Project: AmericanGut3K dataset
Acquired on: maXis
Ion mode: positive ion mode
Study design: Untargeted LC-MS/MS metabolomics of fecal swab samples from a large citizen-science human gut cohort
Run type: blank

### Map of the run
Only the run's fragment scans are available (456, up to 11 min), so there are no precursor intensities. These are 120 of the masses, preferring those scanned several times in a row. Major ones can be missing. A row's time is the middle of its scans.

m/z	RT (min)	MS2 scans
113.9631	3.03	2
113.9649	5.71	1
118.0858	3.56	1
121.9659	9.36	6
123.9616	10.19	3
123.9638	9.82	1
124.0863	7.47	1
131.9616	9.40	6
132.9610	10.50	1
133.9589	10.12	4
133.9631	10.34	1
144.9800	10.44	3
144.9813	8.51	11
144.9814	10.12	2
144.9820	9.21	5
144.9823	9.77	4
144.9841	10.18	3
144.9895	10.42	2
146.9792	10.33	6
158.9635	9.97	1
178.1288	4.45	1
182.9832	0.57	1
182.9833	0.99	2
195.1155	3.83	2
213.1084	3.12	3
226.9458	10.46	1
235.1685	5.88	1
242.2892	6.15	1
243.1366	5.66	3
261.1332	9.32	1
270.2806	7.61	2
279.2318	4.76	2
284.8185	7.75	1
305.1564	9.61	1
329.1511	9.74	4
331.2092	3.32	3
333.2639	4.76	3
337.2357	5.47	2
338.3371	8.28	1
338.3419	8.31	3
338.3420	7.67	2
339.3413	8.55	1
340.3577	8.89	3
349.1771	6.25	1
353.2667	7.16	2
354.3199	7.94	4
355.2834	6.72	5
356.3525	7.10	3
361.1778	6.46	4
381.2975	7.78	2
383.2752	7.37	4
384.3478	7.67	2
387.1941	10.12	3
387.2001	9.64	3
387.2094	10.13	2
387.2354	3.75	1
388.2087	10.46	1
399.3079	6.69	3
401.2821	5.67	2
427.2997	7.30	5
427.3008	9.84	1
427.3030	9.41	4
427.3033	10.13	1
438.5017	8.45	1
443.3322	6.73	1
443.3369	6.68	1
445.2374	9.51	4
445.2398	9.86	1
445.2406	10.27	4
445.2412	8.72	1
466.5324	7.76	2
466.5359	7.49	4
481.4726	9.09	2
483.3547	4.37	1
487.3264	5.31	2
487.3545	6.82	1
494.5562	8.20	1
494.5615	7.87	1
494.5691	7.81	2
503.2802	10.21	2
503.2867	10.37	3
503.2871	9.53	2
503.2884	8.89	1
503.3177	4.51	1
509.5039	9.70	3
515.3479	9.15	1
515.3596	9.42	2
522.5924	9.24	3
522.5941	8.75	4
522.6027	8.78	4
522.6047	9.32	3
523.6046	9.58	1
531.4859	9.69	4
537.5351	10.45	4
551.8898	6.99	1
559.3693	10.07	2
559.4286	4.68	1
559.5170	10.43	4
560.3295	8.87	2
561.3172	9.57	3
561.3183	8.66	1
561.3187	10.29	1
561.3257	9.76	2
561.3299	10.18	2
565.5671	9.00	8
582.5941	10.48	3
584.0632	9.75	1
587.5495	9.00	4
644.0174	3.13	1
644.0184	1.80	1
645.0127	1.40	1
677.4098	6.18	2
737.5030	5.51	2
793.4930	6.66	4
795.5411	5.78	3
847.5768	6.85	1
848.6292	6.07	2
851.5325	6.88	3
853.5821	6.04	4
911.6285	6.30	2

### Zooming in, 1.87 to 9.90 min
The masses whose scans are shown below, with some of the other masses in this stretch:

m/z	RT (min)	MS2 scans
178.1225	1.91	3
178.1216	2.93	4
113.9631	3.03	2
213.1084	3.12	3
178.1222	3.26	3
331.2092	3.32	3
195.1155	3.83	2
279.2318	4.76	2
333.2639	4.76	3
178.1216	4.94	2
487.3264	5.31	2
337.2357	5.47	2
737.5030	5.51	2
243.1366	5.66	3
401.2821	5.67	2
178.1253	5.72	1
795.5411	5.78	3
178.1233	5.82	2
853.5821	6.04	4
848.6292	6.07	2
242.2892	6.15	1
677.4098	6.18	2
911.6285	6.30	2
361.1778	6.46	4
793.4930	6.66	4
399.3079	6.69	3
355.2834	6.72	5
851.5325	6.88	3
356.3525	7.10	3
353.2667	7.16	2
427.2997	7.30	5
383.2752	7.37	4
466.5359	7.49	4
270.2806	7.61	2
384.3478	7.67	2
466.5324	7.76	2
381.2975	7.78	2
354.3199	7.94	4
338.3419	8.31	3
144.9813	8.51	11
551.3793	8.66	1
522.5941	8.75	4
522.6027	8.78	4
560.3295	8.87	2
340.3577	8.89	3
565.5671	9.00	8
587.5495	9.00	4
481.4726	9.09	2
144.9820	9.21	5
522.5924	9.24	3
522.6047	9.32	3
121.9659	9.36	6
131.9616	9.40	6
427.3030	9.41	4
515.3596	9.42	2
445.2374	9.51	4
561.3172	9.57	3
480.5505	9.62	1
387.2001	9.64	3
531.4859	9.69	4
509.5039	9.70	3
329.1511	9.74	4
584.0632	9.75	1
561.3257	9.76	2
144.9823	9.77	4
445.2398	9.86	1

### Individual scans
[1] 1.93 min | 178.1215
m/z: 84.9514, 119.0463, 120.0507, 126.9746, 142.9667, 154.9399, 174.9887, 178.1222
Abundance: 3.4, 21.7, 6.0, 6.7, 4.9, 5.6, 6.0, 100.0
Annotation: The ion is C11H16NO+. This scan alone may not settle the call.

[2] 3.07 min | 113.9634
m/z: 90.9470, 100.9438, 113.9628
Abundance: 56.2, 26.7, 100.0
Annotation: Probably not a sample metabolite as such: iron adduct ion, FeC2H4NO+. This scan alone may not settle the call.

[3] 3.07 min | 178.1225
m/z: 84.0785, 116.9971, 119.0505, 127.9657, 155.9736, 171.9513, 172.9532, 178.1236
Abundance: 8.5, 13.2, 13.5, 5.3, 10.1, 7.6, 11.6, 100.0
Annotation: Best ion formula, uncertain: C11H16NO+.

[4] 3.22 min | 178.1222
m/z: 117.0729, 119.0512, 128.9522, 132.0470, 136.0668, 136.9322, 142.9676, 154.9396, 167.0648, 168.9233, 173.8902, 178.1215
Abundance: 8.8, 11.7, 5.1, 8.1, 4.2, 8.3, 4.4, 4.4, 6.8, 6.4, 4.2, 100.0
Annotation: Best ion formula, uncertain: C11H16NO+.

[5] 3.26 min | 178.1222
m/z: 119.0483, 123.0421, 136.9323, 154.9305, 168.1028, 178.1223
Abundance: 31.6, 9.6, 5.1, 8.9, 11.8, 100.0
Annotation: The ion is C11H16NO+.

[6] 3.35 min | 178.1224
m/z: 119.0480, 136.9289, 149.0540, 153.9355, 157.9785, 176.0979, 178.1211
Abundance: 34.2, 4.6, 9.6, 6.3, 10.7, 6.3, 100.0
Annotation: Best ion formula, uncertain: C11H16NO+.

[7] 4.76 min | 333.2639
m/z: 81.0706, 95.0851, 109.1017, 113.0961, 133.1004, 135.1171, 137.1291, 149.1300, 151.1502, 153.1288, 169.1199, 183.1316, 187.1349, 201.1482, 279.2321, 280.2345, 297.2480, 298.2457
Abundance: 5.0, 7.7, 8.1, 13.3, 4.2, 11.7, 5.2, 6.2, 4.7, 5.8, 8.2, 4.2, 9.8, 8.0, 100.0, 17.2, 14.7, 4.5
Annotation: C18H37O5+; most likely C18H36O5 as [M+H]+. No structure assigned. This scan alone may not settle the call.
Possible structures for C18H36O5 [M+H]+ (probability): Isophloionolic acid, O=C(O)CCCCCCCC(O)C(O)CCCCCCCCO (0.13); 9,10,13-trihydroxystearic acid, CCCCCC(O)CCC(O)C(O)CCCCCCCC(=O)O (0.05); 9,10,12-trihydroxyoctadecanoic acid, CCCCCCC(O)CC(O)C(O)CCCCCCCC(=O)O (0.04); not listed (0.78)
Peak formulas, by exact mass: 81.0706 C6H9+; 95.0851 C7H11+; 109.1017 C8H13+; 113.0961 C7H13O+; 133.1004 C10H13+; 135.1171 C10H15+; 201.1482 C11H21O3+; 279.2321 C18H31O2+ (loss of 3 H2O)

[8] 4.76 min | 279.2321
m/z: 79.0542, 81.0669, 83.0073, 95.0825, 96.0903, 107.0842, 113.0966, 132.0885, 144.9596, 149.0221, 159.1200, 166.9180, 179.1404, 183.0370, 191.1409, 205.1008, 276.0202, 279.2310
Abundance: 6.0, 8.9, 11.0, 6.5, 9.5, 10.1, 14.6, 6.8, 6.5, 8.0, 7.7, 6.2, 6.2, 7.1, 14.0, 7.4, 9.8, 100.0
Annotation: C18H31O2+; most likely C18H30O2 as [M+H]+. No structure assigned.

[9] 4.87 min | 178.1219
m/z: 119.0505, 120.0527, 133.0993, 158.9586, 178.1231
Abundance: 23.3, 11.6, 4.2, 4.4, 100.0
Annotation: The ion is C11H16NO+. This scan alone may not settle the call.

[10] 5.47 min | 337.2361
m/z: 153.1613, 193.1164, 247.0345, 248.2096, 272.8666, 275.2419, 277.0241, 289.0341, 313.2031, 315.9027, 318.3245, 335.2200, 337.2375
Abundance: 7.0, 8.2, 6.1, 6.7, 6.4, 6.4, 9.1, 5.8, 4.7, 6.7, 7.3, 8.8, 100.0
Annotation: Best ion formula, uncertain: C20H33O4+. This scan alone may not settle the call.

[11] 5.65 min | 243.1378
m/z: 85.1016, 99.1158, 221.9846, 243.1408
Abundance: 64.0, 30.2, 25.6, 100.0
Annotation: Best ion formula, uncertain: C16H19O2+.
Peak formulas, by exact mass: 85.1016 C6H13+

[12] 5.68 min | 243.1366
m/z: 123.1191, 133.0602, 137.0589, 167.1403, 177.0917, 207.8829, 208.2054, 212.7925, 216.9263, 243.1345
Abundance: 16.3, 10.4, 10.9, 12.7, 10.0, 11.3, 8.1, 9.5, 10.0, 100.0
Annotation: Best ion formula, uncertain: C14H20NaO2+. This scan alone may not settle the call.

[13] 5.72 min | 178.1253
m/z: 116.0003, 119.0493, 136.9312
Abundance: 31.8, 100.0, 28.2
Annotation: Best ion formula, uncertain: C11H16NO+.
Peak formulas, by exact mass: 119.0493 C8H7O+ (loss of C3H9N)

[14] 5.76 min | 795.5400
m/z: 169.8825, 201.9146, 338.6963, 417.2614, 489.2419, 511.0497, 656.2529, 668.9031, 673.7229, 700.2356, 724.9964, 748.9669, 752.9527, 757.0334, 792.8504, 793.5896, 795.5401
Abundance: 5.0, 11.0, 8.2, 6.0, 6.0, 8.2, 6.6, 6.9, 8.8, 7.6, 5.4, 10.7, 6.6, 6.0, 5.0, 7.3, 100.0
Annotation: Best ion formula, uncertain: C39H80NaO14+. This ion alone may not settle the call.

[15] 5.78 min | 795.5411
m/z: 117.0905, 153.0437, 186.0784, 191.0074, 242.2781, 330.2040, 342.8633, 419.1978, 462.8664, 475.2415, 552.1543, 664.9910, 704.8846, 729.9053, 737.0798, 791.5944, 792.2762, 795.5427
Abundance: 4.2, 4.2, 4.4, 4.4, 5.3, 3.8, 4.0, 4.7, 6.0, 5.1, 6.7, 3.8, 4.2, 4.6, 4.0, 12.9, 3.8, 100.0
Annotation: Best ion formula, uncertain: C39H80NaO14+. This ion alone may not settle the call.

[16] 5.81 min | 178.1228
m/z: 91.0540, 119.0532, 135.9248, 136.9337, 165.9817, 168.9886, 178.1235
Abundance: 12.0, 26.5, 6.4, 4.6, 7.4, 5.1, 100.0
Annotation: The ion is C11H16NO+.

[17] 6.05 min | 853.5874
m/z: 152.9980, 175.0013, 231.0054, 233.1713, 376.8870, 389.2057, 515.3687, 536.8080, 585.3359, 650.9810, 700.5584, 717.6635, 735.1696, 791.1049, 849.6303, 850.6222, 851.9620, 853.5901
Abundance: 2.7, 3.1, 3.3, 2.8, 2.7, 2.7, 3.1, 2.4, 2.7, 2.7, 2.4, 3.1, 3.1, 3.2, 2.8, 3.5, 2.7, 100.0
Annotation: Best ion formula, uncertain: C42H86NaO15+. This ion alone may not settle the call.

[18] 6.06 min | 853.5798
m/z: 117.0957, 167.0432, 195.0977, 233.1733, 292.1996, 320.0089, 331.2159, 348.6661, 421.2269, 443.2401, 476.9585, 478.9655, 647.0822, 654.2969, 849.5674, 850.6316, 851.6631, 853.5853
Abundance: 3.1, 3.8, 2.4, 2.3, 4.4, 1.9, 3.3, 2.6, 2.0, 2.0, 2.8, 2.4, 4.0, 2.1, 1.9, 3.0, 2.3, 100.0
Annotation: Best ion formula, uncertain: C42H86NaO15+. This ion alone may not settle the call.

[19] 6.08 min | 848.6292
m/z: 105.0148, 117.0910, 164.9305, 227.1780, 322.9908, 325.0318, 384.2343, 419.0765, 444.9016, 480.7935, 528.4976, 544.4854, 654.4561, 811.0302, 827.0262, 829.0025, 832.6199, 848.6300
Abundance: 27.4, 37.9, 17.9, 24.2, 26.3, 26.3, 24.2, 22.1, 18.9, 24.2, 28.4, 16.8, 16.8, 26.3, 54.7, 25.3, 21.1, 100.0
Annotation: Best ion formula, uncertain: C42H90NO15+. This scan alone may not settle the call.

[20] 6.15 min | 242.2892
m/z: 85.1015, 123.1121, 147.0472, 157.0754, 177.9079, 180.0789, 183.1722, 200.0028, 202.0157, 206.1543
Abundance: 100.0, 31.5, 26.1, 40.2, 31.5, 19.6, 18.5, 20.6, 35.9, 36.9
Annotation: Unassigned.

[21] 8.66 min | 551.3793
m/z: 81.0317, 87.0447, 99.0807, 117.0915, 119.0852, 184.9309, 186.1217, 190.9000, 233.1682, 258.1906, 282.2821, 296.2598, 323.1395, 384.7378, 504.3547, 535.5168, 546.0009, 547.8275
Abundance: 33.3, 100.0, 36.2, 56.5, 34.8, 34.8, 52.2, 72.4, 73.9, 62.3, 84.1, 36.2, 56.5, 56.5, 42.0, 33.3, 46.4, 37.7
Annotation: No annotation.

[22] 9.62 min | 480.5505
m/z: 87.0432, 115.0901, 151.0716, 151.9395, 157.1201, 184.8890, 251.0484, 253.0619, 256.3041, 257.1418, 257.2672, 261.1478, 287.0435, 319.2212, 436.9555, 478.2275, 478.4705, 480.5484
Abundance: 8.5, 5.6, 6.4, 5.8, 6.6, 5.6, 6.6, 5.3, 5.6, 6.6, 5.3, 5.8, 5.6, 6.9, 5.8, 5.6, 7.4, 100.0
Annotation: Best ion formula, uncertain: C33H70N+.

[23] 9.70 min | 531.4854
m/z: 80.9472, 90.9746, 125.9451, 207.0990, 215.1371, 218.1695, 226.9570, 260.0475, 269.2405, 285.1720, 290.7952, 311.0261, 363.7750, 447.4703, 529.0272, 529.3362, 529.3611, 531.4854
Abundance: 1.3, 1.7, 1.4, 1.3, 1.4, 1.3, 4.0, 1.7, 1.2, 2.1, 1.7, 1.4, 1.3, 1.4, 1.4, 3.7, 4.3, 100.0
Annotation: The ion is C32H64N2NaO2+. This ion alone may not settle the call.

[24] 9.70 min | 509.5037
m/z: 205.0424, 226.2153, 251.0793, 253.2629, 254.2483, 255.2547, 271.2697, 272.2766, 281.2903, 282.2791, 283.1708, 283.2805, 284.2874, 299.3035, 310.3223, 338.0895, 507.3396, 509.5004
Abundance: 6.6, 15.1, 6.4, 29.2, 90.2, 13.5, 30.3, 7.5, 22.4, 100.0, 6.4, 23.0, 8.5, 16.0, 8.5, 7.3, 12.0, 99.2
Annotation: [M+H]+ of C32H64N2O2; probably N-[2-(tetradecanoylamino)ethyl]hexadecanamide, CCCCCCCCCCCCCCCC(=O)NCCNC(=O)CCCCCCCCCCCCC or a near isomer.
Peak formulas, by exact mass: 226.2153 C14H28NO+; 253.2629 C16H33N2+; 254.2483 C16H32NO+; 282.2791 C18H36NO+; 299.3035 C18H39N2O+; 509.5004 C32H65N2O2+ precursor

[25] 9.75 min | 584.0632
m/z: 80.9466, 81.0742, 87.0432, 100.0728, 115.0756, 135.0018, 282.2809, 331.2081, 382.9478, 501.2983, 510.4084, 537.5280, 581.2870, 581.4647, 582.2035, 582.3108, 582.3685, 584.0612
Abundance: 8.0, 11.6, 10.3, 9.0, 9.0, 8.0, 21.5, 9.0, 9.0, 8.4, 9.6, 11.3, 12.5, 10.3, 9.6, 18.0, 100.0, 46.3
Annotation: No annotation.

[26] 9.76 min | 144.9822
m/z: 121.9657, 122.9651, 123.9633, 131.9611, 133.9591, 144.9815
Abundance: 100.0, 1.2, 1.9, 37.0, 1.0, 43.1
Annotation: Likely inorganic or metal-containing ion.

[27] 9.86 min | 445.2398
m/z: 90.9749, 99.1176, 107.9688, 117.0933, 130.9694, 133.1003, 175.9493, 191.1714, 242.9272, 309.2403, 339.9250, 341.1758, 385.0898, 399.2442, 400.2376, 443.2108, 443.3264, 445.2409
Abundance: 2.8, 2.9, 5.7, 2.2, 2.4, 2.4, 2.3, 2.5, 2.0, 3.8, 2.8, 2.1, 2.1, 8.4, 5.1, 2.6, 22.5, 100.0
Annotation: No confident match or formula.

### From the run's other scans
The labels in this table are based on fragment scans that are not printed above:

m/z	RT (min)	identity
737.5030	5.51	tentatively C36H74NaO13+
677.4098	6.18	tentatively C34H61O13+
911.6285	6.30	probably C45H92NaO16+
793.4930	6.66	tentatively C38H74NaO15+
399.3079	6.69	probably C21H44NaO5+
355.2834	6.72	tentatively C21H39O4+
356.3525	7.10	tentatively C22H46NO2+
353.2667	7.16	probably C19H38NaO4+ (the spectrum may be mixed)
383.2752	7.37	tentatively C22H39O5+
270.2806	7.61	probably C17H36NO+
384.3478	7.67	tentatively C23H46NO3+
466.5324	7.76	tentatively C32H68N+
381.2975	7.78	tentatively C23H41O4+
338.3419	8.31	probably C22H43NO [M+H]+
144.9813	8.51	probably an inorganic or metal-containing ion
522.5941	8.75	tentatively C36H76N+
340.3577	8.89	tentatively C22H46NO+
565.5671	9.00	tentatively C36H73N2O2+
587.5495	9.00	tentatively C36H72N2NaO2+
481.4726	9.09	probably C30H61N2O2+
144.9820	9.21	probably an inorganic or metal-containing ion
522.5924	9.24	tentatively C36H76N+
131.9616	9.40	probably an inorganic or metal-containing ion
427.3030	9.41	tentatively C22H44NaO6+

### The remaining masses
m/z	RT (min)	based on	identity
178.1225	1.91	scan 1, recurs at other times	probably C11H16NO+ (perhaps background, or a peak's tail)
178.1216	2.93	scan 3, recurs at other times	tentatively C11H16NO+ (perhaps background, or a peak's tail)
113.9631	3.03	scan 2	probably an iron adduct ion
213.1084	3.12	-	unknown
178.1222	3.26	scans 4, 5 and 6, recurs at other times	tentatively C11H16NO+ (perhaps background, or a peak's tail)
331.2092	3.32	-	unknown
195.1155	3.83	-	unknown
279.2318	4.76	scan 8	probably C18H30O2 [M+H]+
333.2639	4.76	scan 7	probably C18H36O5 [M+H]+
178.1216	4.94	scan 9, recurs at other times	probably C11H16NO+ (perhaps background, or a peak's tail)
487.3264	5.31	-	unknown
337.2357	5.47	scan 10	tentatively C20H33O4+
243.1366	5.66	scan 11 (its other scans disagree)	tentatively C16H19O2+
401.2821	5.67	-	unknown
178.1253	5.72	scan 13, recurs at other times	tentatively C11H16NO+ (perhaps background, or a peak's tail)
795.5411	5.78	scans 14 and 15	tentatively C39H80NaO14+
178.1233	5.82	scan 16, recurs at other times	probably C11H16NO+ (perhaps background, or a peak's tail)
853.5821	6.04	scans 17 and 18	tentatively C42H86NaO15+
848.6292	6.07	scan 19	tentatively C42H90NO15+
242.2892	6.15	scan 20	unknown
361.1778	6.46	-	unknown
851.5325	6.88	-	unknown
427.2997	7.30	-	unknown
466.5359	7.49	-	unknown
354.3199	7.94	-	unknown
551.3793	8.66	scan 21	unknown
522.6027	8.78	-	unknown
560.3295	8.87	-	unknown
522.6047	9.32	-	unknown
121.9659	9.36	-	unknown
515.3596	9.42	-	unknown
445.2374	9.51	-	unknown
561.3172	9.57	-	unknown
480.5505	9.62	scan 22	tentatively C33H70N+
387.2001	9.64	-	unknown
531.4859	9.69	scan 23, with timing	probably [M+Na]+ of the molecule that gives 509.5039 (C32H64N2O2), usually a lab contaminant
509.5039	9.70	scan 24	likely N-[2-(tetradecanoylamino)ethyl]hexadecanamide or an isomer, C32H64N2O2 [M+H]+, usually a lab contaminant
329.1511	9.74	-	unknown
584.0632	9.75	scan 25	unknown
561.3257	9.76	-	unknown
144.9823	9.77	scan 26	probably an inorganic or metal-containing ion
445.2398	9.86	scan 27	unknown

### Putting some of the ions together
- At 9.70 min, 2 masses probably come from one molecule, likely N-[2-(tetradecanoylamino)ethyl]hexadecanamide or an isomer (C32H64N2O2), usually a lab contaminant: 509.5039 [M+H]+ and 531.4859 [M+Na]+.